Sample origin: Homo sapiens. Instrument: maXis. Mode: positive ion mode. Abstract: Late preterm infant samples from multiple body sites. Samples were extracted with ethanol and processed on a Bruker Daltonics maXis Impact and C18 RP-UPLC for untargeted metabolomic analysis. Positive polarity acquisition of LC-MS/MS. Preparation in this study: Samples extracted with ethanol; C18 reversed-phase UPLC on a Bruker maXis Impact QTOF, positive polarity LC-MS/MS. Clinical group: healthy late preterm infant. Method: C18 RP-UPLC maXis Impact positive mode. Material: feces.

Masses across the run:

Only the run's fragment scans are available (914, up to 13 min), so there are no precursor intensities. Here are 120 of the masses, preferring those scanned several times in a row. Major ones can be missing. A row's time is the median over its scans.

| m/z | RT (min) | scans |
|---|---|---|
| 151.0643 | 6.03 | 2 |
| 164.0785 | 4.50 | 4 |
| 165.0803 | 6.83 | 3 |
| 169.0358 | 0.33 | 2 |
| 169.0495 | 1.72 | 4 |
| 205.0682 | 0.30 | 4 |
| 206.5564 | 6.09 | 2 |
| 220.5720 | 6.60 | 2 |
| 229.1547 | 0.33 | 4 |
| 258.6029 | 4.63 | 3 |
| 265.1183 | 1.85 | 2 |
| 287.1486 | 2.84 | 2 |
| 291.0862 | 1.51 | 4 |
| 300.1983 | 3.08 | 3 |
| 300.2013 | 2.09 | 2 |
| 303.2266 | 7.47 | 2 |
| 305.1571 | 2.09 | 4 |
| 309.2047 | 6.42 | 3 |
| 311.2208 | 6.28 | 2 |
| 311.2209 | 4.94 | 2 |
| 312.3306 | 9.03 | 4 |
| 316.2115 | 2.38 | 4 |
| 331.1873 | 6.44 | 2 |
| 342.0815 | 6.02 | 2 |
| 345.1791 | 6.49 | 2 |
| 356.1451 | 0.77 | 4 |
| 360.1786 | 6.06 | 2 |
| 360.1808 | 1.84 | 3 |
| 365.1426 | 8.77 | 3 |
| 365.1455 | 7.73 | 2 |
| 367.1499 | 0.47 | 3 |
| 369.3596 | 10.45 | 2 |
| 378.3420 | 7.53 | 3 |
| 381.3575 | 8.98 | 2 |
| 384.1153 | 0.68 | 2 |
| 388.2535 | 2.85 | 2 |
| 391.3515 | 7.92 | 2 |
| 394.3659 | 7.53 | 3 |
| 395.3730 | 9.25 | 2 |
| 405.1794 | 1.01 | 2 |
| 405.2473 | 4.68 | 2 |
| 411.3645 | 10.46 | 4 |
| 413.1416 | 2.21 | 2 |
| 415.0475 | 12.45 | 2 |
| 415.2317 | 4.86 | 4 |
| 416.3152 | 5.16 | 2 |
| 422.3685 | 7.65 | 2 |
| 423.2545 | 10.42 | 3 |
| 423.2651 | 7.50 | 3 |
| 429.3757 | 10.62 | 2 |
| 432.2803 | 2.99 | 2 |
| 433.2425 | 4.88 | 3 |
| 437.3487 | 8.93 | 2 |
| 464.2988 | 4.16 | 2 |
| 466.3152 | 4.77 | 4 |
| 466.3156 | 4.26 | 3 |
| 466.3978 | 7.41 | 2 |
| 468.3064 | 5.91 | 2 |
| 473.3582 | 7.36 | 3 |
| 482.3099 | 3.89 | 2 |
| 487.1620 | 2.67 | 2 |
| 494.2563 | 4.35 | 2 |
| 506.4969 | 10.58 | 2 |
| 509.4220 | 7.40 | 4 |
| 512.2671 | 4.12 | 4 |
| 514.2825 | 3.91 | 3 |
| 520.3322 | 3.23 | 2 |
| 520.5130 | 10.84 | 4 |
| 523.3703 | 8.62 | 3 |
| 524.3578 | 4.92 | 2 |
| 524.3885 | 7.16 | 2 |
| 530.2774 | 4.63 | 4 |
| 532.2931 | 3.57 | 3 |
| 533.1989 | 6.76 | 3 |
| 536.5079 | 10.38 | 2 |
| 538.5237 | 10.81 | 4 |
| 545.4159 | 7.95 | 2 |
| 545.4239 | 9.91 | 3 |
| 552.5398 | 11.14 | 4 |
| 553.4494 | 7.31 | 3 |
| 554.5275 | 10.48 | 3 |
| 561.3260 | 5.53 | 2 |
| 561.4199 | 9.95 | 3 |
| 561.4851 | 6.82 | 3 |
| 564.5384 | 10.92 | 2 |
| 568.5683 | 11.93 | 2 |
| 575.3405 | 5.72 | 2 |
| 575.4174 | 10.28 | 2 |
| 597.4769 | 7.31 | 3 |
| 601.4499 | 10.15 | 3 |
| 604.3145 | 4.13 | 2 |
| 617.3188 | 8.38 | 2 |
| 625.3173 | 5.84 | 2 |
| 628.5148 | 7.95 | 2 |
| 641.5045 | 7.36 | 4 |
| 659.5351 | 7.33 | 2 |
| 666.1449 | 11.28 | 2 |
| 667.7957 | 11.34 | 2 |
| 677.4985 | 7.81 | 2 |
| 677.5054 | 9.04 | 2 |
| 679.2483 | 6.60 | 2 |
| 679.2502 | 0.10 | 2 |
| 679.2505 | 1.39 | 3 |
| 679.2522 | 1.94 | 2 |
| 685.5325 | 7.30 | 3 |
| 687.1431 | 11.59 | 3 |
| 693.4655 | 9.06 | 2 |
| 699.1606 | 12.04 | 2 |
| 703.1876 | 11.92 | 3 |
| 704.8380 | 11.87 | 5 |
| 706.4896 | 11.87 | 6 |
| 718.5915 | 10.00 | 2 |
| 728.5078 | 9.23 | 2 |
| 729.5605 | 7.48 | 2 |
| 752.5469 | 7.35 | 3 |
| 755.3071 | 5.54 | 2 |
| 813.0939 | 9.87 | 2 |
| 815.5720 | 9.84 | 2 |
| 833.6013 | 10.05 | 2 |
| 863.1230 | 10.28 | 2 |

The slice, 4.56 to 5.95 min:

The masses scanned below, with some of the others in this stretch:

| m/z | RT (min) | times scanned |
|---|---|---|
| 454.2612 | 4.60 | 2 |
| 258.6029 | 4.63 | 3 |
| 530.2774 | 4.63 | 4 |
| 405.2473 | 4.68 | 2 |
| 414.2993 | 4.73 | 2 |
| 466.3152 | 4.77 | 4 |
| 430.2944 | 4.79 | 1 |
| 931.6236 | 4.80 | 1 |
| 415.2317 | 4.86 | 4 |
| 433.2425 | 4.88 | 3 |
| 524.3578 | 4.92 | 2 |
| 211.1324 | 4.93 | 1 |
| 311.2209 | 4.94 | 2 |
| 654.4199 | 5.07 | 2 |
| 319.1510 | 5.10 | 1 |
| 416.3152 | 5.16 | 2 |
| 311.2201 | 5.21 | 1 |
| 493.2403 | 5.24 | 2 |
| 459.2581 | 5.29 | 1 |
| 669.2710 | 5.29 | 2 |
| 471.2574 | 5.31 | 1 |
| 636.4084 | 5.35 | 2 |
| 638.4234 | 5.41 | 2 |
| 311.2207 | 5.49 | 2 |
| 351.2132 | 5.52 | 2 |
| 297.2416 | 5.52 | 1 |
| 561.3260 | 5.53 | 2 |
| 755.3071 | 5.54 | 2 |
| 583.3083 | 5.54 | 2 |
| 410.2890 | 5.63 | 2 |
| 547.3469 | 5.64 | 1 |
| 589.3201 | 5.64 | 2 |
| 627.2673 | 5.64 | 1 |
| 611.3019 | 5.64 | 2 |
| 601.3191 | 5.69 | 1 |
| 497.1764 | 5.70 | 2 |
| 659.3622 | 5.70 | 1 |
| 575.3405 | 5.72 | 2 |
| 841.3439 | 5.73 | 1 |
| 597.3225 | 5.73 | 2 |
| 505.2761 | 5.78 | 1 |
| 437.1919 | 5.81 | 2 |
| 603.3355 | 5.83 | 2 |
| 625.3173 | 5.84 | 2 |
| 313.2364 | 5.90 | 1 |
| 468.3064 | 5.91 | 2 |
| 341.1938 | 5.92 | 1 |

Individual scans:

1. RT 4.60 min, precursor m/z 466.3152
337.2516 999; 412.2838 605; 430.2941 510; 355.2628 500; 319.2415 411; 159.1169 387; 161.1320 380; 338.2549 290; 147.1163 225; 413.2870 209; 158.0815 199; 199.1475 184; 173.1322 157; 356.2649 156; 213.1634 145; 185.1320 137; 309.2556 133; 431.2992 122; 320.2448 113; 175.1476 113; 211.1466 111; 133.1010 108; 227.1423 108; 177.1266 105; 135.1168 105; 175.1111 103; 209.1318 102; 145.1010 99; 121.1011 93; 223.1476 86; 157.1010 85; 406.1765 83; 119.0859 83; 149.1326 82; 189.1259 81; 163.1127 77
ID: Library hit: glycohyocholic acid; C26H43NO6; [M+H]+; C(=O)(O)CNC(=O)CCC(C)C1CCC2C3C(O)C(O)C4CC(O)CCC4(C)C3CCC12C. (Lipids and lipid-like molecules / Steroids and steroid derivatives).
Peaks:
- m/z 121.1011 C9H13+
- m/z 133.1010 C10H13+
- m/z 135.1168 C10H15+
- m/z 145.1010 C11H13+
- m/z 147.1163 C11H15+
- m/z 149.1326 C11H17+
- m/z 157.1010 C12H13+
- m/z 158.0815 C7H12NO3+ from *C(C)CCC(=O)NCC(=O)O
- m/z 159.1169 C12H15+
- m/z 161.1320 C12H17+
- m/z 163.1127 C11H15O+
- m/z 173.1322 C13H17+
- m/z 175.1111 C12H15O+
- m/z 175.1476 C13H19+
- m/z 177.1266 C12H17O+
- m/z 185.1320 C14H17+
- m/z 199.1475 C15H19+
- m/z 209.1318 C16H17+
- m/z 213.1634 C16H21+
- m/z 223.1476 C17H19+
- m/z 227.1423 C16H19O+
- m/z 309.2556 C23H33+
- m/z 319.2415 C24H31+
- m/z 337.2516 C24H33O+
- m/z 355.2628 C24H35O2+
- m/z 412.2838 C26H38NO3+ loss of 3 H2O
- m/z 430.2941 C26H40NO4+ loss of 2 H2O

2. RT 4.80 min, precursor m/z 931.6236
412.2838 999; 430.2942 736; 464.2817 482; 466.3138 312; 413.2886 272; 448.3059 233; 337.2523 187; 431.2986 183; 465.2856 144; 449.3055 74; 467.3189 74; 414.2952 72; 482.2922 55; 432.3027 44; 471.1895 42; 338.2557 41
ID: This mass peaks at the same time as that of scan 1, and together they fit one molecule, C26H43NO6, as [M+H]+ there and [2M+H]+ here. So this ion is probably C52H87N2O12+.
Peaks:
- m/z 337.2523 C24H33O+
- m/z 412.2838 C26H38NO3+
- m/z 430.2942 C26H40NO4+
- m/z 448.3059 C26H42NO5+
- m/z 449.3055 C30H41O3+
- m/z 471.1895 C28H27N2O5+

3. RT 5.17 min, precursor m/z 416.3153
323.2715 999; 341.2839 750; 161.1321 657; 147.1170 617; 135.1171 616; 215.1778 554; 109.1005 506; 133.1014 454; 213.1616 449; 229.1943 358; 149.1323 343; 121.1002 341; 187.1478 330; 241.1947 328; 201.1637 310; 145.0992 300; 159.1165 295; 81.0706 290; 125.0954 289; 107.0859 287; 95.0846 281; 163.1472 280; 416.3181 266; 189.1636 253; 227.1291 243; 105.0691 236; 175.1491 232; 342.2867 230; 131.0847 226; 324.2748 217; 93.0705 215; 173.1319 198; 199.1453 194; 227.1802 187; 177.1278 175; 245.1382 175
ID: [M+H-H2O]+ of C26H43NO4; probably Glycolithocholic acid, CC(CCC(=O)NCC(=O)O)C1CCC2C3CCC4CC(O)CCC4(C)C3CCC12C or a near isomer. (p = 0.88). Likely class: Steroids and steroid derivatives.
Peaks:
- m/z 81.0706 C6H9+
- m/z 93.0705 C7H9+
- m/z 95.0846 C7H11+
- m/z 105.0691 C8H9+
- m/z 107.0859 C8H11+
- m/z 109.1005 C8H13+
- m/z 121.1002 C9H13+
- m/z 125.0954 C8H13O+
- m/z 131.0847 C10H11+
- m/z 133.1014 C10H13+
- m/z 135.1171 C10H15+
- m/z 147.1170 C11H15+
- m/z 149.1323 C11H17+
- m/z 159.1165 C12H15+
- m/z 161.1321 C12H17+
- m/z 163.1472 C12H19+
- m/z 173.1319 C13H17+
- m/z 175.1491 C13H19+
- m/z 177.1278 C12H17O+
- m/z 187.1478 C14H19+
- m/z 189.1636 C14H21+
- m/z 201.1637 C15H21+
- m/z 227.1291 C15H17NO+•
- m/z 227.1802 C17H23+
- m/z 229.1943 C17H25+
- m/z 241.1947 C18H25+
- m/z 323.2715 C24H35+ loss of C2H7NO3
- m/z 341.2839 C24H37O+ loss of C2H5NO2
- m/z 416.3181 C26H42NO3+ precursor
Ranked candidates:
- Glycolithocholic acid, CC(CCC(=O)NCC(=O)O)C1CCC2C3CCC4CC(O)CCC4(C)C3CCC12C as [M+H-H2O]+: 30%
- CC(CCC(=O)NCC(=O)O)C1CCC2C3CCC4CC=CCC4(C)C3CCC12C as [M+H]+ (in silico): 3%
- not listed: 67%

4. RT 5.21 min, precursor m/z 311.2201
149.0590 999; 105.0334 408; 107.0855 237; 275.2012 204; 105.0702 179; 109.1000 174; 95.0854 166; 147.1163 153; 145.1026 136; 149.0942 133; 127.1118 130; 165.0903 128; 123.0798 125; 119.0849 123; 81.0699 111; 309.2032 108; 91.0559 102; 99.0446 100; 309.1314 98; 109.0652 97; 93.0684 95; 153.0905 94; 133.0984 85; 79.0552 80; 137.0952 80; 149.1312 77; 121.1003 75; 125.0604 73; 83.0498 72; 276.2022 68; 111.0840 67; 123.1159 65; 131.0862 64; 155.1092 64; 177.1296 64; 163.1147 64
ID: Ion formula C18H31O4+; adduct and structure open. A better scan would help confirm this. (p = 0.95).
Peaks:
- m/z 79.0552 C6H7+
- m/z 81.0699 C6H9+
- m/z 83.0498 C5H7O+
- m/z 95.0854 C7H11+
- m/z 99.0446 C5H7O2+
- m/z 105.0334 C7H5O+
- m/z 105.0702 C8H9+
- m/z 107.0855 C8H11+
- m/z 109.0652 C7H9O+
- m/z 119.0849 C9H11+
- m/z 121.1003 C9H13+
- m/z 123.0798 C8H11O+
- m/z 123.1159 C9H15+
- m/z 125.0604 C7H9O2+
- m/z 127.1118 C8H15O+
- m/z 131.0862 C10H11+
- m/z 137.0952 C9H13O+
- m/z 147.1163 C11H15+
- m/z 149.0590 C9H9O2+
- m/z 153.0905 C9H13O2+
- m/z 165.0903 C10H13O2+
- m/z 275.2012 C18H27O2+ loss of 2 H2O

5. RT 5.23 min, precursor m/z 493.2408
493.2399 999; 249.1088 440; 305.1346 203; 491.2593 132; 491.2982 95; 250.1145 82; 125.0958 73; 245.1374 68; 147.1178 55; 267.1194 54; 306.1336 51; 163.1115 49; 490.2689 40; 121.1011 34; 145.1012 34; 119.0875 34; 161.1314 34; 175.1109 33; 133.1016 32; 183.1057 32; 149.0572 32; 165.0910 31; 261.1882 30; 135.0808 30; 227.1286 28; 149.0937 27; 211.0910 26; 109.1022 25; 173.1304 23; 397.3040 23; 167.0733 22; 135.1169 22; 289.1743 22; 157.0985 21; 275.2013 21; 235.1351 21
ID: Likely formula C24H38O9 ([M+Na]+, ion C24H38NaO9+). A better scan would help confirm this. (p = 0.78).
Peaks:
- m/z 121.1011 C9H13+
- m/z 125.0958 C8H13O+
- m/z 133.1016 C10H13+
- m/z 135.0808 C9H11O+
- m/z 135.1169 C10H15+
- m/z 145.1012 C11H13+
- m/z 149.0572 C7H10NaO2+
- m/z 149.0937 C8H14NaO+
- m/z 161.1314 C12H17+
- m/z 163.1115 C11H15O+
- m/z 165.0910 C10H13O2+
- m/z 175.1109 C12H15O+
- m/z 227.1286 C12H19O4+
- m/z 245.1374 C12H21O5+
- m/z 249.1088 C12H18NaO4+
- m/z 267.1194 C12H20NaO5+
- m/z 275.2013 C18H27O2+
- m/z 305.1346 C15H22NaO5+
- m/z 493.2399 C24H38NaO9+ precursor

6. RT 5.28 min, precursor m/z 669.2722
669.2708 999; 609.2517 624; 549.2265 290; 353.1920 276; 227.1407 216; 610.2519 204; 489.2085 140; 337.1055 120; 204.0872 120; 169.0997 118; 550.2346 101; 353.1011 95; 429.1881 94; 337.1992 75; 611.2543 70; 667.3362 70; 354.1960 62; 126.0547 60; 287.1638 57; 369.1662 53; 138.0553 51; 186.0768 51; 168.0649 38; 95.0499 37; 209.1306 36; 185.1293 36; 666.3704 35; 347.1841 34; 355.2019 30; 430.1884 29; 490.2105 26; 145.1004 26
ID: Best ion formula, uncertain: C30H46NaO15+. (p = 0.69).
Peaks:
- m/z 95.0499 C6H7O+
- m/z 145.1004 C11H13+
- m/z 227.1407 C14H20NaO+
- m/z 287.1638 C18H23O3+
- m/z 369.1662 C20H26NaO5+
- m/z 429.1881 C22H30NaO7+
- m/z 489.2085 C24H34NaO9+
- m/z 550.2346 C26H39NaO11+•
- m/z 609.2517 C28H42NaO13+ loss of C2H4O2
- m/z 669.2708 C30H46NaO15+ precursor

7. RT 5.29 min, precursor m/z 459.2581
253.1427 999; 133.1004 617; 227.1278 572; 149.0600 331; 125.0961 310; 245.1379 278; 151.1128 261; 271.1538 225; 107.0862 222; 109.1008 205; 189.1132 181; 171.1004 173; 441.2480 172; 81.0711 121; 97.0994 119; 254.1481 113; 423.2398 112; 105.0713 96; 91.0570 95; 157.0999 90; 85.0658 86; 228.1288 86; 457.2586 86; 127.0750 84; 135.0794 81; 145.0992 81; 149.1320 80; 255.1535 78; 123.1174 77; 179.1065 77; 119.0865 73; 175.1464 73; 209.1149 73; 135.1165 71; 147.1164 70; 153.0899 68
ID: Ion formula C23H39O9+; adduct and structure open. (p = 0.96).
Peaks:
- m/z 85.0658 C5H9O+
- m/z 107.0862 C8H11+
- m/z 109.1008 C8H13+
- m/z 119.0865 C9H11+
- m/z 123.1174 C9H15+
- m/z 125.0961 C8H13O+
- m/z 127.0750 C7H11O2+
- m/z 133.1004 C10H13+
- m/z 135.0794 C9H11O+
- m/z 135.1165 C10H15+
- m/z 147.1164 C11H15+
- m/z 149.0600 C9H9O2+
- m/z 149.1320 C11H17+
- m/z 153.0899 C9H13O2+
- m/z 171.1004 C9H15O3+
- m/z 179.1065 C11H15O2+
- m/z 189.1132 C9H17O4+
- m/z 227.1278 C12H19O4+
- m/z 245.1379 C12H21O5+
- m/z 253.1427 C14H21O4+
- m/z 271.1538 C14H23O5+
- m/z 423.2398 C23H35O7+ loss of 2 H2O
- m/z 441.2480 C23H37O8+ loss of H2O

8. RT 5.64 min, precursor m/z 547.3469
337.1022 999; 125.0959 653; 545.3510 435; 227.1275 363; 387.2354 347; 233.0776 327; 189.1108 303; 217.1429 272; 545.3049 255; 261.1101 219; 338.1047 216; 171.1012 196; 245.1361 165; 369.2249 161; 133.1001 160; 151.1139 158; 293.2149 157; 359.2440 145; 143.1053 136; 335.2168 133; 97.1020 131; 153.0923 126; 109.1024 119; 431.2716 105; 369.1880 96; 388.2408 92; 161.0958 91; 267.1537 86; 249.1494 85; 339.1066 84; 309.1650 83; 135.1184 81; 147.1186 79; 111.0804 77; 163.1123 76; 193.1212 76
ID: Best ion formula, uncertain: C28H51O10+. A better scan would help confirm this.

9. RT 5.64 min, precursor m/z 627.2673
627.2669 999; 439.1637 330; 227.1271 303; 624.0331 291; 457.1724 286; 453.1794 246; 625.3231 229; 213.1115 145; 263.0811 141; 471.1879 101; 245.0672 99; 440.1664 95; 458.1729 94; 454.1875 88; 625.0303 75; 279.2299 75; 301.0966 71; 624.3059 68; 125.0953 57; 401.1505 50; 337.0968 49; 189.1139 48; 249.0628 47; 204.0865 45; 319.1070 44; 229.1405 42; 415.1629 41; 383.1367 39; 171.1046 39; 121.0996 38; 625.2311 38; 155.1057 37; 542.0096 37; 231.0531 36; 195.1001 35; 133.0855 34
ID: No formula scored well. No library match.

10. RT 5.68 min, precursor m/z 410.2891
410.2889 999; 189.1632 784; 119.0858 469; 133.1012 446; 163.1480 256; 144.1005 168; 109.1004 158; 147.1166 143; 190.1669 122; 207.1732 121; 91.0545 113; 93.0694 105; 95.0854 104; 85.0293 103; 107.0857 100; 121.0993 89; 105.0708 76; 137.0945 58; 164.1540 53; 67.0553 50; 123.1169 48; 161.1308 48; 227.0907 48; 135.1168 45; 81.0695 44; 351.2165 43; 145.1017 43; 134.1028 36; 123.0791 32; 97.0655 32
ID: Ion formula C23H40NO5+; adduct and structure open. (p = 0.98).
Peaks:
- m/z 81.0695 C6H9+
- m/z 85.0293 C4H5O2+
- m/z 91.0545 C7H7+
- m/z 93.0694 C7H9+
- m/z 95.0854 C7H11+
- m/z 97.0655 C6H9O+
- m/z 105.0708 C8H9+
- m/z 107.0857 C8H11+
- m/z 109.1004 C8H13+
- m/z 119.0858 C9H11+
- m/z 123.1169 C9H15+
- m/z 133.1012 C10H13+
- m/z 135.1168 C10H15+
- m/z 147.1166 C11H15+
- m/z 163.1480 C12H19+
- m/z 189.1632 C14H21+
- m/z 207.1732 C14H23O+
- m/z 227.0907 C11H15O5+
- m/z 351.2165 C20H31O5+ loss of C3H9N
- m/z 410.2889 C23H40NO5+ precursor

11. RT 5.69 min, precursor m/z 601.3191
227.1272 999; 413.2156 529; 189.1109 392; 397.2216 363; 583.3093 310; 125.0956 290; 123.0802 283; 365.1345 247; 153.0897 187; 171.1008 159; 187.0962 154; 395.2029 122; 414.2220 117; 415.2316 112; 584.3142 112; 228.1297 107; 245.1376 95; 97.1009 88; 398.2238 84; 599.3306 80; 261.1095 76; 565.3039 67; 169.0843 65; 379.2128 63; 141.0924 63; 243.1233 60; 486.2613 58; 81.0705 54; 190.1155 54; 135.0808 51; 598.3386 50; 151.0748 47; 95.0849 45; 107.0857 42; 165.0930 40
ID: Likely formula C30H48O12 ([M+H]+, ion C30H49O12+). (p = 0.91).
Peaks:
- m/z 81.0705 C6H9+
- m/z 95.0849 C7H11+
- m/z 97.1009 C7H13+
- m/z 107.0857 C8H11+
- m/z 123.0802 C8H11O+
- m/z 125.0956 C8H13O+
- m/z 135.0808 C9H11O+
- m/z 151.0748 C9H11O2+
- m/z 171.1008 C9H15O3+
- m/z 187.0962 C9H15O4+
- m/z 189.1109 C9H17O4+
- m/z 227.1272 C12H19O4+
- m/z 243.1233 C12H19O5+
- m/z 245.1376 C12H21O5+
- m/z 379.2128 C21H31O6+
- m/z 397.2216 C21H33O7+
- m/z 413.2156 C21H33O8+
- m/z 414.2220 C21H34O8+•
- m/z 415.2316 C21H35O8+
- m/z 565.3039 C30H45O10+ loss of 2 H2O
- m/z 583.3093 C30H47O11+ loss of H2O

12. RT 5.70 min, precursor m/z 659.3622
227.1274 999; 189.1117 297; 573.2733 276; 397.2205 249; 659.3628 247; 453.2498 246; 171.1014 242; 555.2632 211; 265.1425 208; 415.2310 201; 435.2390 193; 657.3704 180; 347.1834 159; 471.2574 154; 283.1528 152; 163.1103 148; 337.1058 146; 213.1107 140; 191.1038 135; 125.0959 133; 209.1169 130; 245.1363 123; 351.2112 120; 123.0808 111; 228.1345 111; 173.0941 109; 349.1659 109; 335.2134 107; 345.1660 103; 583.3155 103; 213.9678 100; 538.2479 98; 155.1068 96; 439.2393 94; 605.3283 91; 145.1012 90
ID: Best ion formula, uncertain: C33H55O13+. A better scan would help confirm this. (p = 0.70).
Peaks:
- m/z 123.0808 C8H11O+
- m/z 125.0959 C8H13O+
- m/z 145.1012 C11H13+
- m/z 155.1068 C9H15O2+
- m/z 171.1014 C9H15O3+
- m/z 189.1117 C9H17O4+
- m/z 209.1169 C12H17O3+
- m/z 213.1107 C11H17O4+
- m/z 227.1274 C12H19O4+
- m/z 265.1425 C15H21O4+
- m/z 283.1528 C15H23O5+
- m/z 337.1058 C20H17O5+
- m/z 347.1834 C20H27O5+
- m/z 349.1659 C19H25O6+
- m/z 351.2112 C27H27+
- m/z 397.2205 C21H33O7+
- m/z 415.2310 C21H35O8+
- m/z 435.2390 C24H35O7+
- m/z 453.2498 C24H37O8+
- m/z 471.2574 C24H39O9+
- m/z 605.3283 C33H49O10+ loss of 3 H2O
- m/z 659.3628 C33H55O13+ precursor

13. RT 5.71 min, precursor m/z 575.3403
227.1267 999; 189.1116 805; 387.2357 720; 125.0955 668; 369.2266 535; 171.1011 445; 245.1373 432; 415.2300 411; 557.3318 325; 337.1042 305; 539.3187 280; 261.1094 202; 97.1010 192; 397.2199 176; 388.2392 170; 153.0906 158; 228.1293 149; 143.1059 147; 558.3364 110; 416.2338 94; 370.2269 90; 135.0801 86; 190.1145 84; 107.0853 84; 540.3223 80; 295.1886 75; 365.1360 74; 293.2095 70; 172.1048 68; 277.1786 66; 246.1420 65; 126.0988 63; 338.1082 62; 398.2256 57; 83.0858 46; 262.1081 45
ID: Best ion formula, uncertain: C29H51O11+.
Peaks:
- m/z 83.0858 C6H11+
- m/z 97.1010 C7H13+
- m/z 107.0853 C8H11+
- m/z 125.0955 C8H13O+
- m/z 135.0801 C9H11O+
- m/z 143.1059 C8H15O2+
- m/z 153.0906 C9H13O2+
- m/z 171.1011 C9H15O3+
- m/z 189.1116 C9H17O4+
- m/z 227.1267 C12H19O4+
- m/z 245.1373 C12H21O5+
- m/z 277.1786 C17H25O3+
- m/z 293.2095 C18H29O3+
- m/z 295.1886 C17H27O4+
- m/z 369.2266 C20H33O6+
- m/z 387.2357 C20H35O7+
- m/z 397.2199 C21H33O7+
- m/z 415.2300 C21H35O8+
- m/z 539.3187 C29H47O9+ loss of 2 H2O
- m/z 557.3318 C29H49O10+ loss of H2O

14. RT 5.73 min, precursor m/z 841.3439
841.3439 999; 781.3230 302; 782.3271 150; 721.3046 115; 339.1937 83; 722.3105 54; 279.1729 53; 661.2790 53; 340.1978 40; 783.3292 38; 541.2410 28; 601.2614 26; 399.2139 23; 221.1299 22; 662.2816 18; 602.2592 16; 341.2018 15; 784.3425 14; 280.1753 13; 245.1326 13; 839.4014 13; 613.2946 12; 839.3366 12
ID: Neutral losses: C2H4O2 to 781.3230, C6H12O6 to 661.2790. No formula scored well. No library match.

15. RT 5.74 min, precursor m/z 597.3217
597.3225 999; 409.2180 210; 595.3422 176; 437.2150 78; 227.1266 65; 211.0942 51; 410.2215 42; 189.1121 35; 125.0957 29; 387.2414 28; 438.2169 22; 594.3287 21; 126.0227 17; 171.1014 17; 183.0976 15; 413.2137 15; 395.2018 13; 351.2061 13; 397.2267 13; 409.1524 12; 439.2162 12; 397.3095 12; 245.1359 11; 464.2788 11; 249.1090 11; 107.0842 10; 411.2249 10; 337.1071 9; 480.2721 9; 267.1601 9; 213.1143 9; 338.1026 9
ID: Best ion formula, uncertain: C29H50NaO11+.
Peaks:
- m/z 125.0957 C8H13O+
- m/z 171.1014 C9H15O3+
- m/z 189.1121 C9H17O4+
- m/z 211.0942 C9H16NaO4+
- m/z 245.1359 C10H22NaO5+
- m/z 249.1090 C12H18NaO4+
- m/z 267.1601 C15H23O4+
- m/z 395.2018 C19H32NaO7+
- m/z 409.2180 C20H34NaO7+
- m/z 413.2137 C19H34NaO8+
- m/z 437.2150 C21H34NaO8+
- m/z 597.3225 C29H50NaO11+ precursor

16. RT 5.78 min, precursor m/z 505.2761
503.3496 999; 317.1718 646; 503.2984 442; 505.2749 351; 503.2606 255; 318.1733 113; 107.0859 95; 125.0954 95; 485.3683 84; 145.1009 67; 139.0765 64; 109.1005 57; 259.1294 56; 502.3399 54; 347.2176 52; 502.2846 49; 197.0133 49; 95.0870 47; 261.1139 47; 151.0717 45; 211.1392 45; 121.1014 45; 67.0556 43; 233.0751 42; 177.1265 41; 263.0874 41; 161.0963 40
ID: Small ions: 145.1009 C11H13+, 109.1005 C8H13+, 107.0859 C8H11+. No formula scored well. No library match.

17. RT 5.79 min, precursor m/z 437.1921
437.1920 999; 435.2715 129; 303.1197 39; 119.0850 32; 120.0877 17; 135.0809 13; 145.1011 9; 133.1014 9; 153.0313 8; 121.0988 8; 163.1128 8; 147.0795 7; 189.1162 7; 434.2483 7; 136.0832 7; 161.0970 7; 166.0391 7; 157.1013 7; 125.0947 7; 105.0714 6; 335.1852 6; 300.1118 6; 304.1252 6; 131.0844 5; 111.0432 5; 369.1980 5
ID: Best ion formula, uncertain: C24H30NaO6+. A better scan would help confirm this.

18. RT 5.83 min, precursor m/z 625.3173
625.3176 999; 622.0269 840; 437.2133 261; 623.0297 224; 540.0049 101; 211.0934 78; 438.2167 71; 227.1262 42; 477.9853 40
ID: Best ion formula, uncertain: C30H50NaO12+. A better scan would help confirm this.

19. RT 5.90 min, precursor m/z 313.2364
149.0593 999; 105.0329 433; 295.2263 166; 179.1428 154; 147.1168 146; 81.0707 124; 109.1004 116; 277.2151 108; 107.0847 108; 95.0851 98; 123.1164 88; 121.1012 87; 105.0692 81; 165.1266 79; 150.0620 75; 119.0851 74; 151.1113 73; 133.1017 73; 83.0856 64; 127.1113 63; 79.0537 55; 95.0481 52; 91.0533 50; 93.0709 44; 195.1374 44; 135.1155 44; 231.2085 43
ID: Likely formula C18H32O4 ([M+H]+, ion C18H33O4+). (p = 0.73).
Peaks:
- m/z 79.0537 C6H7+
- m/z 81.0707 C6H9+
- m/z 83.0856 C6H11+
- m/z 91.0533 C7H7+
- m/z 93.0709 C7H9+
- m/z 95.0481 C6H7O+
- m/z 95.0851 C7H11+
- m/z 105.0329 C7H5O+
- m/z 105.0692 C8H9+
- m/z 107.0847 C8H11+
- m/z 109.1004 C8H13+
- m/z 119.0851 C9H11+
- m/z 121.1012 C9H13+
- m/z 123.1164 C9H15+
- m/z 127.1113 C8H15O+
- m/z 133.1017 C10H13+
- m/z 147.1168 C11H15+
- m/z 149.0593 C9H9O2+
- m/z 151.1113 C10H15O+
- m/z 165.1266 C11H17O+
- m/z 179.1428 C12H19O+
- m/z 195.1374 C12H19O2+
- m/z 277.2151 C18H29O2+ loss of 2 H2O
- m/z 295.2263 C18H31O3+ loss of H2O

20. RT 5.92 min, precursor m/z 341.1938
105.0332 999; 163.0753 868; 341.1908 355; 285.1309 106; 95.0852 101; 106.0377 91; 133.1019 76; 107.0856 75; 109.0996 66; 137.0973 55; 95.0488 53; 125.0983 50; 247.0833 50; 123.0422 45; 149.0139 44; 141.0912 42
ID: Neutral losses: C4H8 to 285.1309. Small ions: 133.1019 C10H13+, 107.0856 C8H11+, 95.0852 C7H11+. No formula scored well. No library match.

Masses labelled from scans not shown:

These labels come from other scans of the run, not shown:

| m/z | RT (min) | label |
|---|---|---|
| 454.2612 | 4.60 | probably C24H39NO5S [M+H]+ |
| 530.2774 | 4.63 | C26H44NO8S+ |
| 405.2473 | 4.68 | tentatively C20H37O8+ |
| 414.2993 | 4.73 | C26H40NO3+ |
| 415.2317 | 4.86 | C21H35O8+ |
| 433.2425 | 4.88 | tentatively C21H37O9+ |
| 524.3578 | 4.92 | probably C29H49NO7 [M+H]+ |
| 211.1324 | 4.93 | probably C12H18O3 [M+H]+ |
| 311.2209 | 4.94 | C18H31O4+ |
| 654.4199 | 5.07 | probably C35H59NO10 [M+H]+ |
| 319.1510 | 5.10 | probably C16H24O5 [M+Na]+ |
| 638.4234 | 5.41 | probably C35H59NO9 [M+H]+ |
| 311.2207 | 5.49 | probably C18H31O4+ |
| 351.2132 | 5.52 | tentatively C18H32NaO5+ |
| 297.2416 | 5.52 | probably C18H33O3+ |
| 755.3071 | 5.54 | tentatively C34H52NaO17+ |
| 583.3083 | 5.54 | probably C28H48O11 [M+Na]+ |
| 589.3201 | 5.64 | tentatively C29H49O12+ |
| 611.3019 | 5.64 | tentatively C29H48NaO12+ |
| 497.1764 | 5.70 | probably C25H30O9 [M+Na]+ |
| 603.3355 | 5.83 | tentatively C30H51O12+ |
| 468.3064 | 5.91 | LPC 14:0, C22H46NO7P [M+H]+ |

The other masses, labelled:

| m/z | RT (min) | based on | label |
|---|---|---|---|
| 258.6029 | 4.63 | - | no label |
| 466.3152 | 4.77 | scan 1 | putatively glycohyocholic acid, C26H43NO6 [M+H]+ |
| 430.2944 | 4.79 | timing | probably [M+H-2H2O]+ of the molecule that gives 466.3152 (putatively glycohyocholic acid) |
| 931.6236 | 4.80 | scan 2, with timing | probably [2M+H]+ of the molecule that gives 466.3152 (putatively glycohyocholic acid) |
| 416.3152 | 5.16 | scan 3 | likely Glycolithocholic acid or an isomer, C26H43NO4 [M+H-H2O]+ |
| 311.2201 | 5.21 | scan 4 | probably C18H31O4+ |
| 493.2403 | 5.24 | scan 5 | probably C24H38O9 [M+Na]+ |
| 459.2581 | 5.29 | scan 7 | C23H39O9+ |
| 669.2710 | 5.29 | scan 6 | tentatively C30H46NaO15+ |
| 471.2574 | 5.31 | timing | probably [M+H]+ of the molecule that gives 493.2403 (C24H38O9) |
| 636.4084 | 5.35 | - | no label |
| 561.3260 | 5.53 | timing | probably [M+H]+ of the molecule that gives 583.3083 (C28H48O11) |
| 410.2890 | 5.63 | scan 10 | C23H40NO5+ |
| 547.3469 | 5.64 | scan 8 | tentatively C28H51O10+ |
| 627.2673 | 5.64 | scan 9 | no label |
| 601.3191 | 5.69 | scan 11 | probably C30H48O12 [M+H]+ |
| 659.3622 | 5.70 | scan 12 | tentatively C33H55O13+ |
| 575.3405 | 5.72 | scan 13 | tentatively C29H51O11+ |
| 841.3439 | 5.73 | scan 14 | no label |
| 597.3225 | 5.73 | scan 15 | tentatively C29H50NaO11+ |
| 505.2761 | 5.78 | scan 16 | no label |
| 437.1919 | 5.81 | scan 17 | tentatively C24H30NaO6+ |
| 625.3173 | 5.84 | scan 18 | tentatively C30H50NaO12+ |
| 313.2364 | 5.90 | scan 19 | probably C18H32O4 [M+H]+ |
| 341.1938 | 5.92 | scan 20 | no label |

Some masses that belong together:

- At 4.77 min, 3 masses probably come from one molecule, putatively glycohyocholic acid (C26H43NO6): 466.3152 [M+H]+, 430.2944 [M+H-2H2O]+ and 931.6236 [2M+H]+.
- At 5.24 min, 2 masses probably come from one molecule, C24H38O9: 493.2403 [M+Na]+ and 471.2574 [M+H]+.
- At 5.54 min, 2 masses probably come from one molecule, C28H48O11: 583.3083 [M+Na]+ and 561.3260 [M+H]+.